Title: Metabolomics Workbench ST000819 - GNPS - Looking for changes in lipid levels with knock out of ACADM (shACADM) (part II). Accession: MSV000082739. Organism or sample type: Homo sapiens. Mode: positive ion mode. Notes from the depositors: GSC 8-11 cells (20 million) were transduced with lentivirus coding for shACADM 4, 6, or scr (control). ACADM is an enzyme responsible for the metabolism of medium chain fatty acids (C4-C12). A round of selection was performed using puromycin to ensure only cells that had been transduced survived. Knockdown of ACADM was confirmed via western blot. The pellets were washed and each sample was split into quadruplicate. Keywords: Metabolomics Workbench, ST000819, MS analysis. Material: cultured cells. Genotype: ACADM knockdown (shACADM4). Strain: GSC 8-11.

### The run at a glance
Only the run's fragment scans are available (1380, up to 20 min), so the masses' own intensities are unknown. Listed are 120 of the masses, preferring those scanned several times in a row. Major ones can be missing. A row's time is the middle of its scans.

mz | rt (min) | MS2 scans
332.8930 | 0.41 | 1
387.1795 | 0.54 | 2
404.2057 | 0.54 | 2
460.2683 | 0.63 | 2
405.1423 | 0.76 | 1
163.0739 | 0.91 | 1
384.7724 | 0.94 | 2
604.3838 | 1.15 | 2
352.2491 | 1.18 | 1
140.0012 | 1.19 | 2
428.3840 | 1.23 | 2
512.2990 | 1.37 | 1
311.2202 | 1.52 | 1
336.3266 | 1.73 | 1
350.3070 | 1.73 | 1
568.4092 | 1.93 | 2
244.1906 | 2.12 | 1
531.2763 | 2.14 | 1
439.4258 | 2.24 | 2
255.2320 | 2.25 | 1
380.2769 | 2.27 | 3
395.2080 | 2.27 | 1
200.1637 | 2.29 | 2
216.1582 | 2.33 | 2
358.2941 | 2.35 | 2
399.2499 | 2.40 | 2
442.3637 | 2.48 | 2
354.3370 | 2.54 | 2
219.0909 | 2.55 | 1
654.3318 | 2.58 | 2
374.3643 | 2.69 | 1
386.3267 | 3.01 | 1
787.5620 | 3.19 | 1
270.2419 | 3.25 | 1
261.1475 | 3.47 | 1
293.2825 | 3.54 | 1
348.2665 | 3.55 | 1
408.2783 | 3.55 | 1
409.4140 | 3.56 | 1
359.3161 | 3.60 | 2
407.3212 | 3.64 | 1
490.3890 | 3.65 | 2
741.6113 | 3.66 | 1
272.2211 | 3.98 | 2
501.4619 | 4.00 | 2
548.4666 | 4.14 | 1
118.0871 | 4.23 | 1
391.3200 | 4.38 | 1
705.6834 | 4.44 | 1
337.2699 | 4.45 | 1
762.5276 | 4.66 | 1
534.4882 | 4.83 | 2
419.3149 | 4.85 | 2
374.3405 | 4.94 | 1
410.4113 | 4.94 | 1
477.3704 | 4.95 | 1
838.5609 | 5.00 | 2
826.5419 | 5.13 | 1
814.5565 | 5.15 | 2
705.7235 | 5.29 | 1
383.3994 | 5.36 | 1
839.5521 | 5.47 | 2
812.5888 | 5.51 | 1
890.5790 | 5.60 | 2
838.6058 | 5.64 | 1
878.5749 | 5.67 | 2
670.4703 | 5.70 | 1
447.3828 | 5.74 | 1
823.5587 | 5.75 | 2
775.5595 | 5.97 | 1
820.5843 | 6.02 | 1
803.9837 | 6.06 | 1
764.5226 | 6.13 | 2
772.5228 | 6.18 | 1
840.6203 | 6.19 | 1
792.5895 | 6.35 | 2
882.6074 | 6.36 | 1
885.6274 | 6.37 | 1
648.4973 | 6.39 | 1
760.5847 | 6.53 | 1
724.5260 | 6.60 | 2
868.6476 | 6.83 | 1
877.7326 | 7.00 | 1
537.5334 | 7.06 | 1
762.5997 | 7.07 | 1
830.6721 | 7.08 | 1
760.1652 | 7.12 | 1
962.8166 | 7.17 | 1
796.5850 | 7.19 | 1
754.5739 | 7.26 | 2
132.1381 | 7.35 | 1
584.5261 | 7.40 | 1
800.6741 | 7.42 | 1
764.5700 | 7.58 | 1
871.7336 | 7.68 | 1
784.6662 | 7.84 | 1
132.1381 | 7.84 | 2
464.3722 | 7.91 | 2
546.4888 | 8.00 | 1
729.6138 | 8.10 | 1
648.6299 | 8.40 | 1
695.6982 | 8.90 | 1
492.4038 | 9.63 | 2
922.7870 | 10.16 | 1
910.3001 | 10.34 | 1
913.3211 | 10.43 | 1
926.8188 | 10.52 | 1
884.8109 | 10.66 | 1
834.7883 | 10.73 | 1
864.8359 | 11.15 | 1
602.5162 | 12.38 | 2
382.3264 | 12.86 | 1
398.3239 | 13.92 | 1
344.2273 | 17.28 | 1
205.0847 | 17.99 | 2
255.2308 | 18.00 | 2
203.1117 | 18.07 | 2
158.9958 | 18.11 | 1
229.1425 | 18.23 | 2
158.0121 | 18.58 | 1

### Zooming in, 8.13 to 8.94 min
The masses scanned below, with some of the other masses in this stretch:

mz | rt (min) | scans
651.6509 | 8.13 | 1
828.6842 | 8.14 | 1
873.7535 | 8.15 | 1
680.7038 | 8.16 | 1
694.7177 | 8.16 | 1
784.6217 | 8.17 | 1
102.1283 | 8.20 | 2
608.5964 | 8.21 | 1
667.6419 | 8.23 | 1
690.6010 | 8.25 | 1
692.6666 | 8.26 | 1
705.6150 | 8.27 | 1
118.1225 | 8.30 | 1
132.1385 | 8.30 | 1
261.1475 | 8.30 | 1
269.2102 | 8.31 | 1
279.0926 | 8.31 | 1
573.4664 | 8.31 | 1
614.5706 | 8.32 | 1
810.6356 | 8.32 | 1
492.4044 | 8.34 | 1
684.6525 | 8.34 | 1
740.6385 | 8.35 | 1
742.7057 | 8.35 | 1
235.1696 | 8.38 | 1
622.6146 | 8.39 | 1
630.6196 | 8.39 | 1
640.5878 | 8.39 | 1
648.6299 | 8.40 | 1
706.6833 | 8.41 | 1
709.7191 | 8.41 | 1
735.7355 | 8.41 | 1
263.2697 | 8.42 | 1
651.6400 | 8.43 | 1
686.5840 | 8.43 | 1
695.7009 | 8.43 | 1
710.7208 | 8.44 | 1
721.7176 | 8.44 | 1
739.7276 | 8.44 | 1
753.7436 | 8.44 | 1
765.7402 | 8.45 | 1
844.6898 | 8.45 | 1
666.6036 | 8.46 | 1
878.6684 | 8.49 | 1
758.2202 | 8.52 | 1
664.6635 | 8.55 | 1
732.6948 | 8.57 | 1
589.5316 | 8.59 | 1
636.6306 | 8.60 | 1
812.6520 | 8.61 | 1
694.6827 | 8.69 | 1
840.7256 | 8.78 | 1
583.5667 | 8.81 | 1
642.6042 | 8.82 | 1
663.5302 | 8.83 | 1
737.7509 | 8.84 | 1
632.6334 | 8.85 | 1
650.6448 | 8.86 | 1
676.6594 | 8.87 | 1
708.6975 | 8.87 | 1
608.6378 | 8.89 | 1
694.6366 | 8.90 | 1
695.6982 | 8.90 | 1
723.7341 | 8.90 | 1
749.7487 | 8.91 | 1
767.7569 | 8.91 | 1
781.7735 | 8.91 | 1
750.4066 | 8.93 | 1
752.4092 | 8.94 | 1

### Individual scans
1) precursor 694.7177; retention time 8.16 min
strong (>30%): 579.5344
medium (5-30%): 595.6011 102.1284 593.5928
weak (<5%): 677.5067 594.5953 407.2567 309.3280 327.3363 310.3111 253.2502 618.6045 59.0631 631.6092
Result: Likely inorganic or metal-containing ion. This scan alone may not settle the call. Estimated probability 0.78.

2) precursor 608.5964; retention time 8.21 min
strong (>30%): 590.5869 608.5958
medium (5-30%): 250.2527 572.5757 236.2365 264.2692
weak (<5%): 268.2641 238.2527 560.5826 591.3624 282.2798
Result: Tentatively the lipid Cer 39:1;O2 (C39H77NO3, [M+H]+). Estimated probability 0.61.
Peak formulas, by exact mass:
236.2365 C16H30N+
250.2527 C17H32N+
264.2692 C18H34N+
572.5757 C39H74NO+ (loss of 2 H2O)
590.5869 C39H76NO2+ (loss of H2O)
608.5958 C39H78NO3+ precursor

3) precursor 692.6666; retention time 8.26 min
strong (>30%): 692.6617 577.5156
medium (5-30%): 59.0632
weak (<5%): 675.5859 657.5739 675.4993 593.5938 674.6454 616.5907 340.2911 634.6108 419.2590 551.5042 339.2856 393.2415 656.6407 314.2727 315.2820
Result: Likely inorganic or metal-containing ion. Estimated probability 0.80.

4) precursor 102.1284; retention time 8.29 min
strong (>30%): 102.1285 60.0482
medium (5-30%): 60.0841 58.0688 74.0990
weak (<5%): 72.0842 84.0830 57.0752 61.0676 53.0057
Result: Ion formula probably C6H16N+.

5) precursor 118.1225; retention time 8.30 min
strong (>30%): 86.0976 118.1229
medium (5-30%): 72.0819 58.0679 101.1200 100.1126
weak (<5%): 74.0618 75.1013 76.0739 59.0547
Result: Ion formula probably C6H16NO+. The call may need more than this one scan.

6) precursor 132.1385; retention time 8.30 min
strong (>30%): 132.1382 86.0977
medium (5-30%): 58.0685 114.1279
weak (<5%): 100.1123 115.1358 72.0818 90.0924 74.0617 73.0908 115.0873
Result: Ion formula probably C7H18NO+. The call may need more than this one scan.

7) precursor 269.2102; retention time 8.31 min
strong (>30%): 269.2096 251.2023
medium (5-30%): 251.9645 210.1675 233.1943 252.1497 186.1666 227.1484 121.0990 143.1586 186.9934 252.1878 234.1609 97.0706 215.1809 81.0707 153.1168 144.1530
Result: Ion formula probably C16H29O3+.

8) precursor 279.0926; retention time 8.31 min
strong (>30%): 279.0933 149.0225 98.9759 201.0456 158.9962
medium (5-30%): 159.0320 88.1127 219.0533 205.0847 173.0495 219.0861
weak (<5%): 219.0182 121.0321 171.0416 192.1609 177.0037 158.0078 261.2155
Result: Composition C18H16OP+; not identified further. Some main peaks are unassigned, so the spectrum may be mixed.

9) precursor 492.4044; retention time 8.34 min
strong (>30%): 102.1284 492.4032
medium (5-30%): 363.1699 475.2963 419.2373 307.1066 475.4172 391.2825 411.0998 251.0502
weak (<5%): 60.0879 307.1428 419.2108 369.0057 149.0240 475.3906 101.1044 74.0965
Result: Small ions: 102.1284 C6H16N+. Formula candidates: C30H54NO4+ 0.16. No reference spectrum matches.

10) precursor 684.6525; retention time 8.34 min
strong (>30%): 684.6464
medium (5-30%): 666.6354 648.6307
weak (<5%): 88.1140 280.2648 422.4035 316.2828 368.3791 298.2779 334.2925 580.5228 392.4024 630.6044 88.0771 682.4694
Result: Tentatively the lipid Cer 42:0;O4 (C42H85NO5, [M+H]+). Estimated probability 0.56.
Peak formulas, by exact mass:
280.2648 C18H34NO+
316.2828 C18H38NO3+
648.6307 C42H82NO3+ (loss of 2 H2O)
666.6354 C42H84NO4+ (loss of H2O)
684.6464 C42H86NO5+ precursor

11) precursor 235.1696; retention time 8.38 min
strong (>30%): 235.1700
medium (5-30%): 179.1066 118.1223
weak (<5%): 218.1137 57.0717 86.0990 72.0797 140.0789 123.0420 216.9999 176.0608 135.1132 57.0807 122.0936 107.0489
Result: Ion C15H23O2+, likely [M+H]+ of C15H22O2; structure open.

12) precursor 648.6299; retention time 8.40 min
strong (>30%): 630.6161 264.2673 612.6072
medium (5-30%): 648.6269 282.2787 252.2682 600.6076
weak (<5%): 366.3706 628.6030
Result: The fragments point to ceramide: Cer 18:1;O2/24:1, C42H81NO3, [M+H]+. Double-bond positions are not determined.
Peak formulas, by exact mass:
252.2682 C17H34N+
264.2673 C18H34N+
282.2787 C18H36NO+
600.6076 C41H78NO+ (loss of CH4O2)
612.6072 C42H78NO+ (loss of 2 H2O)
630.6161 C42H80NO2+ (loss of H2O)
648.6269 C42H82NO3+ precursor

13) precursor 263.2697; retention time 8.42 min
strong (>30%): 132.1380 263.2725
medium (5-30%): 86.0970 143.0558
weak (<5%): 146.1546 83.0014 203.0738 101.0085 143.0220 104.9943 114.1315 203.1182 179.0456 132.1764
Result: Possibly a dimer of the ion at 132.1380. Small ions: 132.1380 C7H18NO+. No formula scored well. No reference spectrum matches.

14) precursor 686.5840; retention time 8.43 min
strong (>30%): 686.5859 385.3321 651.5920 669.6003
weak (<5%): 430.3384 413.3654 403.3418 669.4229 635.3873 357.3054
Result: Appears at about the same time as scan 12, and together they fit one molecule, C42H81NO3, as [M+H]+ there and [M+K]+ here. So this ion is probably C42H81KNO3+.

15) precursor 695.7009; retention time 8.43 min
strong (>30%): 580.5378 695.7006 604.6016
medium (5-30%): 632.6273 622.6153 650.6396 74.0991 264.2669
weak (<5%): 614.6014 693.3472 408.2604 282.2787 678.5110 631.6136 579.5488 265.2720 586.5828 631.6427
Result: Likely inorganic or metal-containing ion. Estimated probability 0.80.

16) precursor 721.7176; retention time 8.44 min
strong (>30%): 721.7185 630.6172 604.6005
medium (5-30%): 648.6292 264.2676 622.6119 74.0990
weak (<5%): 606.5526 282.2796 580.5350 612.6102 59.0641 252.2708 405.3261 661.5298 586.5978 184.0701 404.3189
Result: Formula candidates: C46H93N2O3+ 0.31. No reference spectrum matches.

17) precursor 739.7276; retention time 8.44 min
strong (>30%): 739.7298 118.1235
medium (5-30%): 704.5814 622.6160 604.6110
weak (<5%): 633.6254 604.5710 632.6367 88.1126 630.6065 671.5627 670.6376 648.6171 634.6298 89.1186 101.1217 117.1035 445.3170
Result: Small ions: 118.1235 C6H16NO+, 88.1126 C5H14N+. Formula candidates: C46H95N2O4+ 0.11. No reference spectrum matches.

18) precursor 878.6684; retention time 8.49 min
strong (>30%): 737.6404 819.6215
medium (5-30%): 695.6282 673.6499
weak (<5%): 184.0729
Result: Fragments are those of a phosphatidylethanolamine. Mass fits PE 46:5, C51H92NO8P, as [M+H]+. Sum composition; the individual chains are not resolved.
Peak formulas, by exact mass:
673.6499 C45H85O3+
819.6215 C49H88O7P+ (loss of C2H5NO)

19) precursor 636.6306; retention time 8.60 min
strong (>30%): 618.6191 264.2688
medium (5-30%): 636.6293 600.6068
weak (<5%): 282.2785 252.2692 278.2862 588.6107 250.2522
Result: ceramide; Cer 18:1;O2/23:0; C41H81NO3; [M+H]+.
Peak formulas, by exact mass:
264.2688 C18H34N+
282.2785 C18H36NO+
600.6068 C41H78NO+ (loss of 2 H2O)
618.6191 C41H80NO2+ (loss of H2O)
636.6293 C41H82NO3+ precursor

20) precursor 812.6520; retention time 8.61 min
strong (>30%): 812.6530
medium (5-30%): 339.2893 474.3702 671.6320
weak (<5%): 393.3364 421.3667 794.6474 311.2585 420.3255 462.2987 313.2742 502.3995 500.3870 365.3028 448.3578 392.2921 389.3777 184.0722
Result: Tentatively the lipid PE O-42:3 (C47H90NO7P, [M+H]+). Estimated probability 0.56.
Peak formulas, by exact mass:
311.2585 C19H35O3+
313.2742 C19H37O3+
339.2893 C21H39O3+
365.3028 C23H41O3+
392.2921 C20H43NO4P+
393.3364 C25H45O3+
421.3667 C27H49O3+
448.3578 C24H51NO4P+
462.2987 C23H45NO6P+
474.3702 C26H53NO4P+
500.3870 C28H55NO4P+
502.3995 C28H57NO4P+
671.6320 C45H83O3+
812.6530 C47H91NO7P+ precursor

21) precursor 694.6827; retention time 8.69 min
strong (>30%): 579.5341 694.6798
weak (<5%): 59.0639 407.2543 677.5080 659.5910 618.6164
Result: Likely inorganic or metal-containing ion. Estimated probability 0.80.

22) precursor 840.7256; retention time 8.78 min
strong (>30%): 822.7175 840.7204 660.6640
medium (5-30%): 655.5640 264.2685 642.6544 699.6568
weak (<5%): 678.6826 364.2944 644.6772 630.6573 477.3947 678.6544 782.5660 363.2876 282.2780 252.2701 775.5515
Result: Losses from the precursor: H2O to 822.7175, C6H12O6 to 660.6640. No formula scored well. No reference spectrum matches.

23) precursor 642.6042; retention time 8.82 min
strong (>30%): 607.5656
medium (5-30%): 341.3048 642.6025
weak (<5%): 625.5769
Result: Ion formula probably C39H80NO5+.
Peak formulas, by exact mass:
341.3048 C21H41O3+
607.5656 C39H75O4+ (loss of H2O + NH3)
642.6025 C39H80NO5+ precursor

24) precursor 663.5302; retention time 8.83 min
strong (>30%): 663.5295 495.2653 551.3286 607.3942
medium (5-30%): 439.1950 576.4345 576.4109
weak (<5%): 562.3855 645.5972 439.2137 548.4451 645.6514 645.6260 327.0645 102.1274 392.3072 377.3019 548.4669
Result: Composition C39H76KO5+; not identified further. Another ion of the same compound would help confirm this.

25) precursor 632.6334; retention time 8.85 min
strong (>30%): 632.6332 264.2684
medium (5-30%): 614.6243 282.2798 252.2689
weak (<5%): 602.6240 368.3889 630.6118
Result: Composition C42H82NO2+; not identified further. Estimated probability 1.00. Likely class: Sphingolipids.
Peak formulas, by exact mass:
252.2689 C17H34N+
264.2684 C18H34N+
282.2798 C18H36NO+
368.3889 C24H50NO+
602.6240 C41H80NO+ (loss of CH2O)
614.6243 C42H80NO+ (loss of H2O)
632.6332 C42H82NO2+ precursor

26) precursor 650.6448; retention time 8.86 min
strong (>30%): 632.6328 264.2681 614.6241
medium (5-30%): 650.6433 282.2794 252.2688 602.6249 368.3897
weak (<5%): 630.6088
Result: ceramide; Cer 18:1;O2/24:0; C42H83NO3; [M+H]+. Double-bond positions are not determined.
Peak formulas, by exact mass:
252.2688 C17H34N+
264.2681 C18H34N+
282.2794 C18H36NO+
368.3897 C24H50NO+
602.6249 C41H80NO+ (loss of CH4O2)
614.6241 C42H80NO+ (loss of 2 H2O)
632.6328 C42H82NO2+ (loss of H2O)
650.6433 C42H84NO3+ precursor

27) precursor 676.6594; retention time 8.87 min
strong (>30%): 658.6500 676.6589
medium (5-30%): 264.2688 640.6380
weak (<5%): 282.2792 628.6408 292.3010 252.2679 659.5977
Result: Tentatively the lipid Cer 44:2;O2 (C44H85NO3, [M+H]+). Estimated probability 0.58.
Peak formulas, by exact mass:
264.2688 C18H34N+
282.2792 C18H36NO+
640.6380 C44H82NO+ (loss of 2 H2O)
658.6500 C44H84NO2+ (loss of H2O)
676.6589 C44H86NO3+ precursor

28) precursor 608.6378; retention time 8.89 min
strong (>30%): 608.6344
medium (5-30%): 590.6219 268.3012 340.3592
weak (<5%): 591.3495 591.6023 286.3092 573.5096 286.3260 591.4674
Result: Ion C40H82NO2+, likely [M+H]+ of C40H81NO2; structure open. Estimated probability 1.00. Likely class: Fatty Acyls.
Peak formulas, by exact mass:
268.3012 C18H38N+
286.3092 C18H40NO+
340.3592 C22H46NO+
590.6219 C40H80NO+ (loss of H2O)
608.6344 C40H82NO2+ precursor

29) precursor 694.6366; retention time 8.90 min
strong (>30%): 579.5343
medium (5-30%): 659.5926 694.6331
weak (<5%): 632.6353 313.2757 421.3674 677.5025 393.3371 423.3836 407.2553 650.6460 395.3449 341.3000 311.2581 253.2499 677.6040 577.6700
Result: Ion C43H84NO5+, likely [M+NH4]+ of C43H80O5; structure open. Estimated probability 0.95. Likely class: Glycerolipids.
Peak formulas, by exact mass:
579.5343 C37H71O4+
632.6353 C42H82NO2+ (loss of CH2O3)
694.6331 C43H84NO5+ precursor

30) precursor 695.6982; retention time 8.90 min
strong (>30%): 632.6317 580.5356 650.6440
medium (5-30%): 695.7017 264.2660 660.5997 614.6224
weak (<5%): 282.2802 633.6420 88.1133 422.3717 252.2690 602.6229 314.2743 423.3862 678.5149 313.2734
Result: Ion formula probably C44H91N2O3+. Estimated probability 0.69.
Peak formulas, by exact mass:
614.6224 C42H80NO+
632.6317 C42H82NO2+
650.6440 C42H84NO3+ (loss of C2H7N)
695.7017 C44H91N2O3+ precursor

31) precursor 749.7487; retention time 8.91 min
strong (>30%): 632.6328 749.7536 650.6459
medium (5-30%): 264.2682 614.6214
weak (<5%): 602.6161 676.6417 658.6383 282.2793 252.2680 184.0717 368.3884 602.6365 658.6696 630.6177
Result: [M+NH4]+ of Cer 48:2;O2, C48H93NO3. Estimated probability 0.91.
Peak formulas, by exact mass:
264.2682 C18H34N+
632.6328 C42H82NO2+
650.6459 C42H84NO3+ (loss of C6H13N)
749.7536 C48H97N2O3+ precursor

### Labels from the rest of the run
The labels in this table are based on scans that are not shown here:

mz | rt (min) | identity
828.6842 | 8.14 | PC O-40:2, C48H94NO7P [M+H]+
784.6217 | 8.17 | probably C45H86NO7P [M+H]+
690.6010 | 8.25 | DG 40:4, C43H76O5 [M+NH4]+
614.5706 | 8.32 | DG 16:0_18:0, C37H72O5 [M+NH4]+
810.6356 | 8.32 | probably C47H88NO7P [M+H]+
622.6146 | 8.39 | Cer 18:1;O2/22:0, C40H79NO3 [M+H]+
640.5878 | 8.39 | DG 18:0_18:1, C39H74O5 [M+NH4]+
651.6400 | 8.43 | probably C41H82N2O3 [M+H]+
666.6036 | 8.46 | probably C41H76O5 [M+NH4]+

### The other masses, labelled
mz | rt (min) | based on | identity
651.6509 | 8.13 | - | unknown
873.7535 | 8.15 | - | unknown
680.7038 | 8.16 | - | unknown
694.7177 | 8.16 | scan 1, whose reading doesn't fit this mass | unknown
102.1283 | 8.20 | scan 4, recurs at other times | tentatively C6H16N+ (perhaps background, or a peak's tail)
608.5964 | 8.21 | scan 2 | tentatively Cer 39:1;O2, C39H77NO3 [M+H]+
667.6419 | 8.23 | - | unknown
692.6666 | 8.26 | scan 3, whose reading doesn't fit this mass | unknown
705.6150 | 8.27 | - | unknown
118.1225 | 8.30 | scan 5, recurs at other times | tentatively C6H16NO+ (perhaps background, or a peak's tail)
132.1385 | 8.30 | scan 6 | tentatively C7H18NO+
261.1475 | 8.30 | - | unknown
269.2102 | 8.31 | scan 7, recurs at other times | tentatively C16H29O3+ (perhaps background, or a peak's tail)
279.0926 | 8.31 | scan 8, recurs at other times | probably C18H16OP+ (the spectrum may be mixed) (perhaps background, or a peak's tail)
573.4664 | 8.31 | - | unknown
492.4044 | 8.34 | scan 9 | unknown
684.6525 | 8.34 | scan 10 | tentatively Cer 42:0;O4, C42H85NO5 [M+H]+
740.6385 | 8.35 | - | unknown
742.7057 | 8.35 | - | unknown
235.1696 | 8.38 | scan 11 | probably C15H22O2 [M+H]+
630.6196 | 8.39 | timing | probably [M+H-H2O]+ of the molecule that gives 648.6299 (Cer 18:1;O2/24:1)
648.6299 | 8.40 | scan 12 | Cer 18:1;O2/24:1, C42H81NO3 [M+H]+
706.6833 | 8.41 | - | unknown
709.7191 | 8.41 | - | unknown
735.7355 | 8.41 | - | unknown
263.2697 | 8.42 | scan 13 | unknown
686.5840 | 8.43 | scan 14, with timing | probably [M+K]+ of the molecule that gives 648.6299 (Cer 18:1;O2/24:1)
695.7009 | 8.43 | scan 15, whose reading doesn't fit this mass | unknown
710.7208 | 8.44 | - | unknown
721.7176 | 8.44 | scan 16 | unknown
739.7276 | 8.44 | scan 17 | unknown
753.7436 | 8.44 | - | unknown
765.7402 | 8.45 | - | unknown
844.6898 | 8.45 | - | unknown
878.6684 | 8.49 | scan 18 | PE 46:5, C51H92NO8P [M+H]+
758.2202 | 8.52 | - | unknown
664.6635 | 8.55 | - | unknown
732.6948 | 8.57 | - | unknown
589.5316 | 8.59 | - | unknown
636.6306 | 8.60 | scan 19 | Cer 18:1;O2/23:0, C41H81NO3 [M+H]+
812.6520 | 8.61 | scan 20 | tentatively PE O-42:3, C47H90NO7P [M+H]+
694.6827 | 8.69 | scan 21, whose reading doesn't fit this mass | unknown
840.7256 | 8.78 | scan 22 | unknown
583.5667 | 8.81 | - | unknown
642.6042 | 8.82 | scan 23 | tentatively C39H80NO5+
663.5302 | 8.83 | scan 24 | probably C39H76KO5+
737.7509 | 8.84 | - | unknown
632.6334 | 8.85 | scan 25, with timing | probably [M+H-H2O]+ of the molecule that gives 650.6448 (Cer 18:1;O2/24:0)
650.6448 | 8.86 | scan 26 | Cer 18:1;O2/24:0, C42H83NO3 [M+H]+
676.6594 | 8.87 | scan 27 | tentatively Cer 44:2;O2, C44H85NO3 [M+H]+
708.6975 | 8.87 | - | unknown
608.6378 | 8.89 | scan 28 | probably C40H81NO2 [M+H]+
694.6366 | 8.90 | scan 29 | probably C43H80O5 [M+NH4]+
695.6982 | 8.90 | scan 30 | tentatively C44H91N2O3+
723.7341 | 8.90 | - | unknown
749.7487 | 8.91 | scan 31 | Cer 48:2;O2, C48H93NO3 [M+NH4]+
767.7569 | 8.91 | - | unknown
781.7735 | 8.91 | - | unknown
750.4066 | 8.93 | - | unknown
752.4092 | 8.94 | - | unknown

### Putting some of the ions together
- At 8.40 min, 3 masses probably come from one molecule, Cer 18:1;O2/24:1 (C42H81NO3): 648.6299 [M+H]+, 686.5840 [M+K]+ and 630.6196 [M+H-H2O]+.
- At 8.86 min, 2 masses probably come from one molecule, Cer 18:1;O2/24:0 (C42H83NO3): 650.6448 [M+H]+ and 632.6334 [M+H-H2O]+.